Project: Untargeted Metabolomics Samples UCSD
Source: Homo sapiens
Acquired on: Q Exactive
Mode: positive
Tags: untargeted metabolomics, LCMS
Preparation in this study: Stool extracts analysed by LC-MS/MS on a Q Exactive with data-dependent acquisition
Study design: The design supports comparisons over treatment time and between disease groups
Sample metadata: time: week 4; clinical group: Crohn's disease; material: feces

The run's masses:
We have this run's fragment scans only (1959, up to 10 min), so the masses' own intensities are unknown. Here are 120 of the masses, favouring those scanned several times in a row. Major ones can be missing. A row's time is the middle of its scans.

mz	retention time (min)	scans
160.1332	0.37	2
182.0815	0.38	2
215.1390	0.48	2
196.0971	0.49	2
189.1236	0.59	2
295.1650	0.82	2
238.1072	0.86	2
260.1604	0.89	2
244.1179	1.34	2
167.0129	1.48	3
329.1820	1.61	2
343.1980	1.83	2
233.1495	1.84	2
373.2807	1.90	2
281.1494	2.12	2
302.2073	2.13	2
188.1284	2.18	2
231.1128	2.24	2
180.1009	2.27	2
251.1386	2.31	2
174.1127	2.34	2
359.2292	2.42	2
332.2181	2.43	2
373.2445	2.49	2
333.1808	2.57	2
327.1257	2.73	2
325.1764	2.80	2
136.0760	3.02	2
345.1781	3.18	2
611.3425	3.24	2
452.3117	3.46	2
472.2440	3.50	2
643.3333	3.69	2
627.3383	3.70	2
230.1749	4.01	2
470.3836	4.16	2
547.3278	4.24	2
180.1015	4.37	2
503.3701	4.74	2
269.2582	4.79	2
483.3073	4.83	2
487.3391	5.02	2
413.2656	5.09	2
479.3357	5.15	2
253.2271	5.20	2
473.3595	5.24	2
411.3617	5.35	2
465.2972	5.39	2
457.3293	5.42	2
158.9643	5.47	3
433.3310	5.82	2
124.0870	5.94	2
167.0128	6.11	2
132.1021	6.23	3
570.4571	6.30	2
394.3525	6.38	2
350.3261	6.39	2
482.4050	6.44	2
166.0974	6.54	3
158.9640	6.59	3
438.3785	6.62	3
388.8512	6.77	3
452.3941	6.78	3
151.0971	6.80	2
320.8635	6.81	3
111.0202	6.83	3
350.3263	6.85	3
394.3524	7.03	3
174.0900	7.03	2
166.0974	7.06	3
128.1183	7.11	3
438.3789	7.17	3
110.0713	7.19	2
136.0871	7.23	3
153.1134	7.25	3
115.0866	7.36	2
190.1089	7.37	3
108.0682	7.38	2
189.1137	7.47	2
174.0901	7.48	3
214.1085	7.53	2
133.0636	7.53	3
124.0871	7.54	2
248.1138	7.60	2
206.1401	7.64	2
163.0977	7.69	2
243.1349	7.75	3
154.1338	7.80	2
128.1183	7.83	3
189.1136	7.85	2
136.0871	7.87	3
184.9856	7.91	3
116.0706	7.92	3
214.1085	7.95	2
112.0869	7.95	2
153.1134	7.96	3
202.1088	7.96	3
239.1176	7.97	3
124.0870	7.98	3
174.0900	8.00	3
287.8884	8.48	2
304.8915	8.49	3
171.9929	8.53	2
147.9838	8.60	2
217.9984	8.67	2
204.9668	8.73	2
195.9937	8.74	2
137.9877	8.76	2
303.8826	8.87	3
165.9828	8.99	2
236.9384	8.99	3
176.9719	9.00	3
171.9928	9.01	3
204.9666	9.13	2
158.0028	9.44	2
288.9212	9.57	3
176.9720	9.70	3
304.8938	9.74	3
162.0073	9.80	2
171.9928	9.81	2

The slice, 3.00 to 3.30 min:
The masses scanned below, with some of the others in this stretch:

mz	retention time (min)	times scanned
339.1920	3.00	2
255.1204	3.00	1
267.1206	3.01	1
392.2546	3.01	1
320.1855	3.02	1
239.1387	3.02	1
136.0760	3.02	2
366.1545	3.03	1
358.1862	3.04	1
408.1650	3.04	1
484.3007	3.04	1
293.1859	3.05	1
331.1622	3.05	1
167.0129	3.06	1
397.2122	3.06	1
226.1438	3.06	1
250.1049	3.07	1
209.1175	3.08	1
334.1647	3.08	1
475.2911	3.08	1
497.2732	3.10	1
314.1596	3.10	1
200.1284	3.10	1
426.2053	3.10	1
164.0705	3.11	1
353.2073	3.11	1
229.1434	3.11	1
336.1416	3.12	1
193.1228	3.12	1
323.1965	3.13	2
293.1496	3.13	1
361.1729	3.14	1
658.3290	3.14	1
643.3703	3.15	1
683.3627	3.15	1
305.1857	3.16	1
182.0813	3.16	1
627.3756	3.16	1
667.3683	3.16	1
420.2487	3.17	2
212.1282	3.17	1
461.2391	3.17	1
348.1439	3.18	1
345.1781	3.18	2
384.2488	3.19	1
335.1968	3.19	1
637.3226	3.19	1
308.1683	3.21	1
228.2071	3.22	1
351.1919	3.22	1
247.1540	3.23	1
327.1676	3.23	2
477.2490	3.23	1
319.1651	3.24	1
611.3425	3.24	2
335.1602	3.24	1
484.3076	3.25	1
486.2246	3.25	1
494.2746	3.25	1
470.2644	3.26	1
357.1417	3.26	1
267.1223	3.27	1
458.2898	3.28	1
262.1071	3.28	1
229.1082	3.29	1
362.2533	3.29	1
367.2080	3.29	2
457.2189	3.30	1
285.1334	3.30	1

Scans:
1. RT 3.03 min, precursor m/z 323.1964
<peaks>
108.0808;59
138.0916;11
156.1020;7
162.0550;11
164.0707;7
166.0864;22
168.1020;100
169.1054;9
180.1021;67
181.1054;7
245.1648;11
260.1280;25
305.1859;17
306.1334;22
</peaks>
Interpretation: Best ion formula, uncertain: C17H27N2O4+. (p = 0.64).
Fragment ions: 108.0808: C7H10N+; 138.0916: C8H12NO+; 156.1020: C8H14NO2+; 162.0550: C9H8NO2+; 164.0707: C9H10NO2+; 166.0864: C9H12NO2+; 168.1020: C9H14NO2+; 180.1021: C10H14NO2+; 245.1648: C15H21N2O+; 260.1280: C15H18NO3+; 305.1859: C17H25N2O3+

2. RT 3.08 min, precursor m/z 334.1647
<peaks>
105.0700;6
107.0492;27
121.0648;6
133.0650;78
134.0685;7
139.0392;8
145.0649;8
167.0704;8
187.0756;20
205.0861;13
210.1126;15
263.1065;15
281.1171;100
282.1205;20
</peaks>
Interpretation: Ion C18H24NO5+, likely [M+NH4]+ of C18H20O5; structure open. (p = 0.95).
Fragment ions: 105.0700: C8H9+; 107.0492: C7H7O+; 121.0648: C8H9O+; 133.0650: C9H9O+; 139.0392: C7H7O3+; 145.0649: C10H9O+; 167.0704: C9H11O3+; 187.0756: C12H11O2+; 205.0861: C12H13O3+; 210.1126: C11H16NO3+; 263.1065: C18H15O2+; 281.1171: C18H17O3+

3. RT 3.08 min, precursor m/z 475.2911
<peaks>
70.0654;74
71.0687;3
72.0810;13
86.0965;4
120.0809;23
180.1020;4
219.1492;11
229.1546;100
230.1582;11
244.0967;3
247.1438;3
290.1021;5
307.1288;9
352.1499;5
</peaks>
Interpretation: Ion C25H39N4O5+, likely [M+H]+ of C25H38N4O5; structure open. (p = 1.00). Likely class: Polypeptides.
Ranked candidates for C25H38N4O5 [M+H]+: CCC(C)C(NC(=O)C1CCCN1C(=O)C(Cc1ccccc1)NC(=O)C(N)C(C)C)C(=O)O (in silico) (8%); CC(C)CC(NC(=O)C1CCCN1C(=O)C(Cc1ccccc1)NC(=O)C(N)C(C)C)C(=O)O (in silico) (7%); other (85%)
Fragment ions: 70.0654: C4H8N+; 72.0810: C4H10N+; 86.0965: C5H12N+; 120.0809: C8H10N+; 180.1020: C10H14NO2+; 219.1492: C13H19N2O+; 229.1546: C11H21N2O3+; 290.1021: C15H16NO5+; 307.1288: C15H19N2O5+

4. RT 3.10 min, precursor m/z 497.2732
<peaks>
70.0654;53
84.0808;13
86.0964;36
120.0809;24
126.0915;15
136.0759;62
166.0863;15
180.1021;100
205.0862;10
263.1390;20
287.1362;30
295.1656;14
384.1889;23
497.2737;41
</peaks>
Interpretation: Comes out with scan 3, and together they fit one molecule, C25H38N4O5, as [M+H]+ there and [M+Na]+ here. That would make the ion C25H38N4NaO5+.
Ranked candidates for C25H38N4O5 [M+Na]+: CCC(C)C(NC(=O)C1CCCN1C(=O)C(Cc1ccccc1)NC(=O)C(N)C(C)C)C(=O)O (in silico) (6%); CC(C)CC(NC(=O)C1CCCN1C(=O)C(Cc1ccccc1)NC(=O)C(N)C(C)C)C(=O)O (in silico) (5%); other (89%)
Fragment ions: 70.0654: C4H8N+; 84.0808: C5H10N+; 86.0964: C5H12N+; 120.0809: C8H10N+; 126.0915: C7H12NO+; 136.0759: C8H10NO+; 166.0863: C9H12NO2+; 180.1021: C10H14NO2+; 205.0862: C12H13O3+; 263.1390: C14H19N2O3+; 287.1362: C14H20N2NaO3+; 295.1656: C15H23N2O4+; 384.1889: C19H27N3NaO4+; 497.2737: C25H38N4NaO5+ precursor

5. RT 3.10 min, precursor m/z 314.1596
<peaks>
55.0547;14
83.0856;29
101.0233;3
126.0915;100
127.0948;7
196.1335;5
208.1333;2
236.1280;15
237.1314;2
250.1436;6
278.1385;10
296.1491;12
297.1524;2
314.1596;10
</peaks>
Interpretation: The ion is C15H24NO6+. (p = 0.97). Likely class: Carboxylic acids and derivatives.
Fragment ions: 55.0547: C4H7+; 83.0856: C6H11+; 126.0915: C7H12NO+; 196.1335: C11H18NO2+; 236.1280: C13H18NO3+; 250.1436: C14H20NO3+; 278.1385: C15H20NO4+; 296.1491: C15H22NO5+; 314.1596: C15H24NO6+ precursor

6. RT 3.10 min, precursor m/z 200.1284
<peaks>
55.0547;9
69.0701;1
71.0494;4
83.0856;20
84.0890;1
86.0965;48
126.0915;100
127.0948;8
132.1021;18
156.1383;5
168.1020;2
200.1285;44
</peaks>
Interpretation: The ion is C10H18NO3+. (p = 0.97).
Fragment ions: 55.0547: C4H7+; 71.0494: C4H7O+; 83.0856: C6H11+; 86.0965: C5H12N+; 126.0915: C7H12NO+; 132.1021: C6H14NO2+; 156.1383: C9H18NO+; 200.1285: C10H18NO3+ precursor

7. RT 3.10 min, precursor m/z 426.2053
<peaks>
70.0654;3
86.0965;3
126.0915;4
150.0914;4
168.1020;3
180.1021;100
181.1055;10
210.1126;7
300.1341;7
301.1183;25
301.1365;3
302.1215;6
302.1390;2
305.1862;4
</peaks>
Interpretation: Ranked ion formulas (unconfirmed): C20H32N3O5S+, score 0.45. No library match.

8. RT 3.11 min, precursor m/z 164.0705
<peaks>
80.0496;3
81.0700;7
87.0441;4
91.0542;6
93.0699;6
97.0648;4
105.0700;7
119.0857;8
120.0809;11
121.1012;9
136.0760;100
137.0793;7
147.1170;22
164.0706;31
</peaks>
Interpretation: Best ion formula, uncertain: C9H10NO2+. (p = 0.74).
Fragment ions: 81.0700: C6H9+; 87.0441: C4H7O2+; 91.0542: C7H7+; 93.0699: C7H9+; 105.0700: C8H9+; 120.0809: C8H10N+; 136.0760: C8H10NO+; 164.0706: C9H10NO2+ precursor

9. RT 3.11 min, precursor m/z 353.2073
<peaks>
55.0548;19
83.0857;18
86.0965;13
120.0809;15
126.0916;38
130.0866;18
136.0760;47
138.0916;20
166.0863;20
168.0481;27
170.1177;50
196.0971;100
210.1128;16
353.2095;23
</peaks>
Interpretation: Best ion formula, uncertain: C18H29N2O5+. (p = 0.66).
Ranked candidates for C18H25NO5 [M+NH4]+: Senecionine, CC=C1CC(C)C(C)(O)C(=O)OCC2=CCN3CCC(OC1=O)C23 (23%); other (77%)
Fragment ions: 55.0548: C4H7+; 83.0857: C6H11+; 86.0965: C5H12N+; 120.0809: C8H10N+; 126.0916: C7H12NO+; 130.0866: C6H12NO2+; 136.0760: C8H10NO+; 138.0916: C8H12NO+; 166.0863: C9H12NO2+; 170.1177: C9H16NO2+; 196.0971: C10H14NO3+; 210.1128: C11H16NO3+; 353.2095: C18H29N2O5+ precursor

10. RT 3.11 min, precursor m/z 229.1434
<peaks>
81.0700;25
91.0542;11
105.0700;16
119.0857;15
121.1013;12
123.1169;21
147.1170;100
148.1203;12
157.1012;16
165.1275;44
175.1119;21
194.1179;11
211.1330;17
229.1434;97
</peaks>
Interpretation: Probably FA 12:2;O2, C12H20O4, as [M+H]+. (p = 0.77).
Fragment ions: 81.0700: C6H9+; 91.0542: C7H7+; 105.0700: C8H9+; 119.0857: C9H11+; 121.1013: C9H13+; 123.1169: C9H15+; 147.1170: C11H15+; 157.1012: C12H13+; 165.1275: C11H17O+; 175.1119: C12H15O+; 211.1330: C12H19O3+; 229.1434: C12H21O4+ precursor

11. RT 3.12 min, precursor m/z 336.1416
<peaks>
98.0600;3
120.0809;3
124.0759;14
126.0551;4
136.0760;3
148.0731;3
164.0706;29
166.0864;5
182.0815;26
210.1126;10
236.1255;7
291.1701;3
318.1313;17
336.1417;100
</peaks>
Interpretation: The ion is C15H23NNaO6+. Another ion of the same compound would help confirm this. (p = 0.93).
Fragment ions: 98.0600: C5H8NO+; 120.0809: C8H10N+; 124.0759: C7H10NO+; 126.0551: C6H8NO2+; 136.0760: C8H10NO+; 148.0731: C7H11NNaO+; 164.0706: C9H10NO2+; 166.0864: C9H12NO2+; 182.0815: C9H12NO3+; 210.1126: C11H16NO3+; 236.1255: C11H19NNaO3+; 318.1313: C15H21NNaO5+; 336.1417: C15H23NNaO6+ precursor

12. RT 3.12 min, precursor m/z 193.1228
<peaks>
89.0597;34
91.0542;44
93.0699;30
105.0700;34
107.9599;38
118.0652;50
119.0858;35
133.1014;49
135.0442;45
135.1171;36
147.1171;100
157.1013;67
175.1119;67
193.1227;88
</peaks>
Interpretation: Appears at about the same time as scan 10, and the two masses fit one molecule, C12H20O4, as [M+H]+ there and [M+H-2H2O]+ here. So this ion is probably C12H17O2+.
Fragment ions: 91.0542: C7H7+; 93.0699: C7H9+; 105.0700: C8H9+; 119.0858: C9H11+; 133.1014: C10H13+; 135.0442: C8H7O2+; 135.1171: C10H15+; 147.1171: C11H15+; 157.1013: C12H13+; 175.1119: C12H15O+; 193.1227: C12H17O2+ precursor

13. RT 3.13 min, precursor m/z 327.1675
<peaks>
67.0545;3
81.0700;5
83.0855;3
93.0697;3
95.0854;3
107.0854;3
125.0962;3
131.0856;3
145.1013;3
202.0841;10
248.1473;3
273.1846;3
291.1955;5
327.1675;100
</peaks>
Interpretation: The ion is C17H24N2NaO3+. Another ion of the same compound would help confirm this. (p = 0.95).
Fragment ions: 67.0545: C5H7+; 81.0700: C6H9+; 83.0855: C6H11+; 93.0697: C7H9+; 95.0854: C7H11+; 107.0854: C8H11+; 125.0962: C8H13O+; 131.0856: C10H11+; 145.1013: C11H13+; 202.0841: C10H13NNaO2+; 327.1675: C17H24N2NaO3+ precursor

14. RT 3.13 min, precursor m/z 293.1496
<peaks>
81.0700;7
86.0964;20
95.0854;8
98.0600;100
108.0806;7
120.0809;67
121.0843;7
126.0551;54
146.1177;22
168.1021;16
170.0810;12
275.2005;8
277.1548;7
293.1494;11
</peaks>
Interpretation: Ion C15H21N2O4+, likely [M+H]+ of C15H20N2O4; structure open. (p = 0.81).
Fragment ions: 81.0700: C6H9+; 86.0964: C5H12N+; 95.0854: C7H11+; 98.0600: C5H8NO+; 108.0806: C7H10N+; 120.0809: C8H10N+; 126.0551: C6H8NO2+; 146.1177: C7H16NO2+; 168.1021: C9H14NO2+; 170.0810: C8H12NO3+; 293.1494: C15H21N2O4+ precursor

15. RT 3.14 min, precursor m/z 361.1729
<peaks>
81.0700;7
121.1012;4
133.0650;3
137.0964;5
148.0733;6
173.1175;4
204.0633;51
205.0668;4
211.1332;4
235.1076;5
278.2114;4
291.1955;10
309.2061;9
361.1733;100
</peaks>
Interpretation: Best ion formula, uncertain: C17H26N2NaO5+. Another ion of the same compound would help confirm this. (p = 0.79).
Fragment ions: 81.0700: C6H9+; 121.1012: C9H13+; 133.0650: C9H9O+; 137.0964: C9H13O+; 148.0733: C7H11NNaO+; 173.1175: C9H17O3+; 204.0633: C9H11NNaO3+; 211.1332: C12H19O3+; 235.1076: C12H15N2O3+; 361.1733: C17H26N2NaO5+ precursor

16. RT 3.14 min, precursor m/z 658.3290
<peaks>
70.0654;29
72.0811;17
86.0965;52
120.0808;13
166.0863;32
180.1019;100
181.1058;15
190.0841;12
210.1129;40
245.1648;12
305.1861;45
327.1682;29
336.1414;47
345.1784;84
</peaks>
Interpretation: Small ions: 120.0808 C8H10N+, 86.0965 C5H12N+, 72.0811 C4H10N+, 70.0654 C4H8N+. Often a marker: 86.0965 (leucine or isoleucine immonium), 70.0654 (proline immonium); isomers are possible. No confident formula. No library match.

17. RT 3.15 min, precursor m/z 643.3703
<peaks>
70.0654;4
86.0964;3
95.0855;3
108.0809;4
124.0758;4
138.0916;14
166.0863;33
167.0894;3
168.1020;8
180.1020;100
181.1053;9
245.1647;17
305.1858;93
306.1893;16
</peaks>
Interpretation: Small ions: 138.0916 C8H12NO+. Ranked ion formulas (unconfirmed): C34H51N4O8+, score 0.15. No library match.

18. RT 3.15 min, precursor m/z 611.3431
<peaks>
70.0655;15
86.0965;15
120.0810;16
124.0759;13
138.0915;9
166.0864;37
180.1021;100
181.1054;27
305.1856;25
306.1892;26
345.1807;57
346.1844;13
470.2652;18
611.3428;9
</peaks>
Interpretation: Ion C33H47N4O7+, likely [M+H]+ of C33H46N4O7; structure open. (p = 0.76).
Fragment ions: 70.0655: C4H8N+; 86.0965: C5H12N+; 120.0810: C8H10N+; 124.0759: C7H10NO+; 138.0915: C8H12NO+; 166.0864: C9H12NO2+; 180.1021: C10H14NO2+; 305.1856: C17H25N2O3+; 345.1807: C19H25N2O4+; 470.2652: C26H36N3O5+; 611.3428: C33H47N4O7+ precursor

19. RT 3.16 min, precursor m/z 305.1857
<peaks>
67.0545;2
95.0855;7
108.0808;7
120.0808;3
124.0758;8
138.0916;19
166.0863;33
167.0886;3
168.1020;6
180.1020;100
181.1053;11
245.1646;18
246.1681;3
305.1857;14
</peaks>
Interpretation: The ion is C17H25N2O3+. (p = 0.98).
Fragment ions: 95.0855: C7H11+; 108.0808: C7H10N+; 124.0758: C7H10NO+; 138.0916: C8H12NO+; 166.0863: C9H12NO2+; 168.1020: C9H14NO2+; 180.1020: C10H14NO2+; 245.1646: C15H21N2O+; 305.1857: C17H25N2O3+ precursor

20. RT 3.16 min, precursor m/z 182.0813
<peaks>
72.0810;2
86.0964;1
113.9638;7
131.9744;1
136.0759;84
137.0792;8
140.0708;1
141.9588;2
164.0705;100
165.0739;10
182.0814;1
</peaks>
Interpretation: The ion is C9H12NO3+. (p = 1.00).
Fragment ions: 136.0759: C8H10NO+; 164.0705: C9H10NO2+; 182.0814: C9H12NO3+ precursor

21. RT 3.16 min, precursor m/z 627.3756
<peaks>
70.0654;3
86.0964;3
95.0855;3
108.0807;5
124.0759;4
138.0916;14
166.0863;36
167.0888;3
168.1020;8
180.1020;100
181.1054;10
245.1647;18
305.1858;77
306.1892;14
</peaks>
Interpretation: Small ions: 138.0916 C8H12NO+. Ranked ion formulas (unconfirmed): C34H51N4O7+, score 0.13. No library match.

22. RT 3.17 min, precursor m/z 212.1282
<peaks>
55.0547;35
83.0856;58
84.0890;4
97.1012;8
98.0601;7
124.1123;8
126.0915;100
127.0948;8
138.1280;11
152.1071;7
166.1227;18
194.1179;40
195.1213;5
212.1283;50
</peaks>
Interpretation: The ion is C11H18NO3+. (p = 1.00).
Fragment ions: 55.0547: C4H7+; 83.0856: C6H11+; 97.1012: C7H13+; 98.0601: C5H8NO+; 124.1123: C8H14N+; 126.0915: C7H12NO+; 138.1280: C9H16N+; 152.1071: C9H14NO+; 166.1227: C10H16NO+; 194.1179: C11H16NO2+; 212.1283: C11H18NO3+ precursor

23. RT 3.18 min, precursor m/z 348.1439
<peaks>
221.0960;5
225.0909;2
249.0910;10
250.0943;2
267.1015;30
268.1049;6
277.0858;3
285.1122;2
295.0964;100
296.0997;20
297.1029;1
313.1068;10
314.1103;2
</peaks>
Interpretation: The ion is C18H22NO6+. (p = 0.99).
Fragment ions: 221.0960: C16H13O+; 249.0910: C17H13O2+; 267.1015: C17H15O3+; 295.0964: C18H15O4+; 313.1068: C18H17O5+

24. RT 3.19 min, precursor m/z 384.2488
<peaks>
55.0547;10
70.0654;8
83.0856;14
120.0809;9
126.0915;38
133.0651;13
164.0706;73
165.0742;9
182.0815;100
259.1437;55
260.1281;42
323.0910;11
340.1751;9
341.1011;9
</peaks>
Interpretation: Small ions: 126.0915 C7H12NO+, 120.0809 C8H10N+, 83.0856 C6H11+, 70.0654 C4H8N+, 55.0547 C4H7+. Ranked ion formulas (unconfirmed): C19H34N3O5+, score 0.19. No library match.

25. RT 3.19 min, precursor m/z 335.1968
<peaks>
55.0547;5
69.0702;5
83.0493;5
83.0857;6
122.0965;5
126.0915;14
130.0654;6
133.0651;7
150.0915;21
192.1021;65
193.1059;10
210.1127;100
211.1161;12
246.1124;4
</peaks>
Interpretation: Best ion formula, uncertain: C18H27N2O4+. (p = 0.51).
Fragment ions: 55.0547: C4H7+; 69.0702: C5H9+; 83.0493: C5H7O+; 83.0857: C6H11+; 122.0965: C8H12N+; 126.0915: C7H12NO+; 130.0654: C9H8N+; 133.0651: C9H9O+; 150.0915: C9H12NO+; 192.1021: C11H14NO2+; 210.1127: C11H16NO3+; 246.1124: C14H16NO3+

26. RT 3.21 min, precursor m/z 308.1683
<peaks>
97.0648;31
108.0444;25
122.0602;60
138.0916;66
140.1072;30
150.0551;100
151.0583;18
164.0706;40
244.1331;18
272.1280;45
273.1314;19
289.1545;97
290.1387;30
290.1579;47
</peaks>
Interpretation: Small ions: 140.1072 C8H14NO+, 138.0916 C8H12NO+, 122.0602 C7H8NO+, 108.0444 C6H6NO+, 97.0648 C6H9O+. No confident formula. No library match.

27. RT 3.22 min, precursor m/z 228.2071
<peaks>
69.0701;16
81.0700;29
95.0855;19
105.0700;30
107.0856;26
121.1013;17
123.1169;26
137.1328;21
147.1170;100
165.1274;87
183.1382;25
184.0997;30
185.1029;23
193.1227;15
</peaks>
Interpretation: Best ion formula, uncertain: C12H26N3O+. A better scan would help confirm this.

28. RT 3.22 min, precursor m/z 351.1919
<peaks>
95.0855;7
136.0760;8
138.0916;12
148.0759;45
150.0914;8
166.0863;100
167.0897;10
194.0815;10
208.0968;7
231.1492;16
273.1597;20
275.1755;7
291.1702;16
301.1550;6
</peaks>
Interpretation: Best ion formula, uncertain: C18H27N2O5+. (p = 0.64).
Fragment ions: 95.0855: C7H11+; 136.0760: C8H10NO+; 138.0916: C8H12NO+; 148.0759: C9H10NO+; 150.0914: C9H12NO+; 166.0863: C9H12NO2+; 194.0815: C10H12NO3+; 208.0968: C11H14NO3+; 231.1492: C14H19N2O+; 273.1597: C16H21N2O2+; 275.1755: C16H23N2O2+; 291.1702: C16H23N2O3+; 301.1550: C17H21N2O3+

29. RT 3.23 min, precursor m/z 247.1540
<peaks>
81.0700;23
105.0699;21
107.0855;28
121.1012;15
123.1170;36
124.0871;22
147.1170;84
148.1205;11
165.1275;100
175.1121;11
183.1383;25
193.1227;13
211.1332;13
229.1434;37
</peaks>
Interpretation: Ion C12H23O5+, likely [M+H]+ of C12H22O5; structure open. (p = 0.94).
Fragment ions: 81.0700: C6H9+; 105.0699: C8H9+; 107.0855: C8H11+; 121.1012: C9H13+; 123.1170: C9H15+; 147.1170: C11H15+; 165.1275: C11H17O+; 175.1121: C12H15O+; 183.1383: C11H19O2+; 193.1227: C12H17O2+; 211.1332: C12H19O3+; 229.1434: C12H21O4+

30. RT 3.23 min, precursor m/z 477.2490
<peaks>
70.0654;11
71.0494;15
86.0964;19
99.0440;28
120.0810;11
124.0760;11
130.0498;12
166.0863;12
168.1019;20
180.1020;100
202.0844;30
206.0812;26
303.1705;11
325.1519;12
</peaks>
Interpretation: Best ion formula, uncertain: C27H33N4O4+. (p = 0.55).
Fragment ions: 70.0654: C4H8N+; 71.0494: C4H7O+; 86.0964: C5H12N+; 99.0440: C5H7O2+; 120.0810: C8H10N+; 124.0760: C7H10NO+; 130.0498: C5H8NO3+; 166.0863: C9H12NO2+; 168.1019: C9H14NO2+; 180.1020: C10H14NO2+; 202.0844: C10H10N4O+•; 206.0812: C11H12NO3+; 303.1705: C17H23N2O3+

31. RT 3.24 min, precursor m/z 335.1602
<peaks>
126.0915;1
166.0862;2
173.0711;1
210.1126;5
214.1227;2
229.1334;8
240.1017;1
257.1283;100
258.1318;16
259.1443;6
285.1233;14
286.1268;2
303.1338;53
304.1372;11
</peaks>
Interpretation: Ion C17H23N2O5+, likely [M+H]+ of C17H22N2O5; structure open. (p = 0.98).
Fragment ions: 210.1126: C11H16NO3+; 229.1334: C14H17N2O+; 257.1283: C15H17N2O2+; 259.1443: C15H19N2O2+; 285.1233: C16H17N2O3+; 303.1338: C16H19N2O4+

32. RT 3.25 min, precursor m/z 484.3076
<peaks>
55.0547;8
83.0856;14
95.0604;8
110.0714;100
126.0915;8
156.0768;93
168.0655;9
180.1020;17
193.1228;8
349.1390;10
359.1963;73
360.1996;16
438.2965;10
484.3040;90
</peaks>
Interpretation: Small ions: 168.0655 C8H10NO3+, 156.0768 C6H10N3O2+, 126.0915 C7H12NO+, 110.0714 C5H8N3+, 95.0604 C5H7N2+, 83.0856 C6H11+, 55.0547 C4H7+. Often a marker: 110.0714 (histidine immonium); isomers are possible. No confident formula. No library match.

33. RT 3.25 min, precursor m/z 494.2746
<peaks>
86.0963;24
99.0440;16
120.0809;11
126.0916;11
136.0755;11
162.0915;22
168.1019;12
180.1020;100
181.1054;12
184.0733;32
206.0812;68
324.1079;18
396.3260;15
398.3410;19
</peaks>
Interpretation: Ranked ion formulas (unconfirmed): C26H40NO8+, score 0.79. If C26H40NO8+: assigned product ions: 324.1079 C15H18NO7+, 206.0812 C11H12NO3+, 180.1020 C10H14NO2+, 168.1019 C9H14NO2+, 162.0915 C10H12NO+, 99.0440 C5H7O2+. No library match.

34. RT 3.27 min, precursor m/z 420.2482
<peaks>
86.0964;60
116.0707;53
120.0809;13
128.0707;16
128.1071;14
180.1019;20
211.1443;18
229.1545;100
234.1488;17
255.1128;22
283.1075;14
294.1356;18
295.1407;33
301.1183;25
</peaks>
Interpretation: Best ion formula, uncertain: C22H34N3O5+. A better scan would help confirm this. (p = 0.69).
Fragment ions: 86.0964: C5H12N+; 116.0707: C5H10NO2+; 120.0809: C8H10N+; 128.0707: C6H10NO2+; 128.1071: C7H14NO+; 180.1019: C10H14NO2+; 211.1443: C11H19N2O2+; 229.1545: C11H21N2O3+; 234.1488: C14H20NO2+; 295.1407: C15H21NO5+•

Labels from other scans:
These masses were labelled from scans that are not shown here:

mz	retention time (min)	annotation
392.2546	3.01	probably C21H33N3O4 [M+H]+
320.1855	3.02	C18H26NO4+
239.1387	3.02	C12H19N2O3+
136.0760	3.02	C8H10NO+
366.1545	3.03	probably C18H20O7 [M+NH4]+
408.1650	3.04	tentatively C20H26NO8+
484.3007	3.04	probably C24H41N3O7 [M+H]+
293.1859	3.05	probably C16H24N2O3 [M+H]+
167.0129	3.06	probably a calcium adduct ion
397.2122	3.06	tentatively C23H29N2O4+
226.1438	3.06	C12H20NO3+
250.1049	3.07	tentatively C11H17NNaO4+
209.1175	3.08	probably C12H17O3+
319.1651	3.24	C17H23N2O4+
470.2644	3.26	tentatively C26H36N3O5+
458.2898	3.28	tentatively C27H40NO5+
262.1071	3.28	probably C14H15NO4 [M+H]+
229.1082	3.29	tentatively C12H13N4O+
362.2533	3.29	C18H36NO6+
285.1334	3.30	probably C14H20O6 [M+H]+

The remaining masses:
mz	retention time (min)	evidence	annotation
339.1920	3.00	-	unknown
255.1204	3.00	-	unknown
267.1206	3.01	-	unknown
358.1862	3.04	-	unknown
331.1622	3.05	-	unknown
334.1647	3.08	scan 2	probably C18H20O5 [M+NH4]+
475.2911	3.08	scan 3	probably C25H38N4O5 [M+H]+
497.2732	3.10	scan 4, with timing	probably [M+Na]+ of the molecule that gives 475.2911 (C25H38N4O5)
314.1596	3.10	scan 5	C15H24NO6+
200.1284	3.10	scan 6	C10H18NO3+
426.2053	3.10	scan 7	unknown
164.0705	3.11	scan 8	tentatively C9H10NO2+
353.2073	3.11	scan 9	tentatively C18H29N2O5+
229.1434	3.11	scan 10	likely FA 12:2;O2, C12H20O4 [M+H]+
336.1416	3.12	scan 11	probably C15H23NNaO6+
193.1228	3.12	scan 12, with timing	probably [M+H-2H2O]+ of the molecule that gives 229.1434 (likely FA 12:2;O2)
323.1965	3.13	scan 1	tentatively C17H27N2O4+
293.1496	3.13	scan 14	probably C15H20N2O4 [M+H]+
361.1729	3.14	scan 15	tentatively C17H26N2NaO5+
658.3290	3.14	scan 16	unknown
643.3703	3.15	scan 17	unknown
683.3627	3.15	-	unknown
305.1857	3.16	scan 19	C17H25N2O3+
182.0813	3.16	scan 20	C9H12NO3+
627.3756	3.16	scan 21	unknown
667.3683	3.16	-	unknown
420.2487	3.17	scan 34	tentatively C22H34N3O5+
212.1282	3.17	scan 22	C11H18NO3+
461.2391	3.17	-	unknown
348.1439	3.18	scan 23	C18H22NO6+
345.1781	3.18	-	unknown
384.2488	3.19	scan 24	unknown
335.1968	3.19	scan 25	tentatively C18H27N2O4+
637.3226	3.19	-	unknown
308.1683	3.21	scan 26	unknown
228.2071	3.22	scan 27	tentatively C12H26N3O+
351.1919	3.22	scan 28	tentatively C18H27N2O5+
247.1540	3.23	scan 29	probably C12H22O5 [M+H]+
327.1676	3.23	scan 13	probably C17H24N2NaO3+
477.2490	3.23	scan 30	tentatively C27H33N4O4+
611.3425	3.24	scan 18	probably C33H46N4O7 [M+H]+
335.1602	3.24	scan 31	probably C17H22N2O5 [M+H]+
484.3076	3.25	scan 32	unknown
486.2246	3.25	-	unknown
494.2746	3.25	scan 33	unknown
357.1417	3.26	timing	probably [M+Na]+ of the molecule that gives 335.1602 (C17H22N2O5)
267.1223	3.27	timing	probably [M+H-H2O]+ of the molecule that gives 285.1334 (C14H20O6)
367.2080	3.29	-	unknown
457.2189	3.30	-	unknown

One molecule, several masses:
- At 3.08 min, 2 masses probably come from one molecule, C25H38N4O5: 475.2911 [M+H]+ and 497.2732 [M+Na]+.
- At 3.11 min, 2 masses probably come from one molecule, likely FA 12:2;O2 (C12H20O4): 229.1434 [M+H]+ and 193.1228 [M+H-2H2O]+.
- At 3.24 min, 2 masses probably come from one molecule, C17H22N2O5: 335.1602 [M+H]+ and 357.1417 [M+Na]+.
- At 3.30 min, 2 masses probably come from one molecule, C14H20O6: 285.1334 [M+H]+ and 267.1223 [M+H-H2O]+.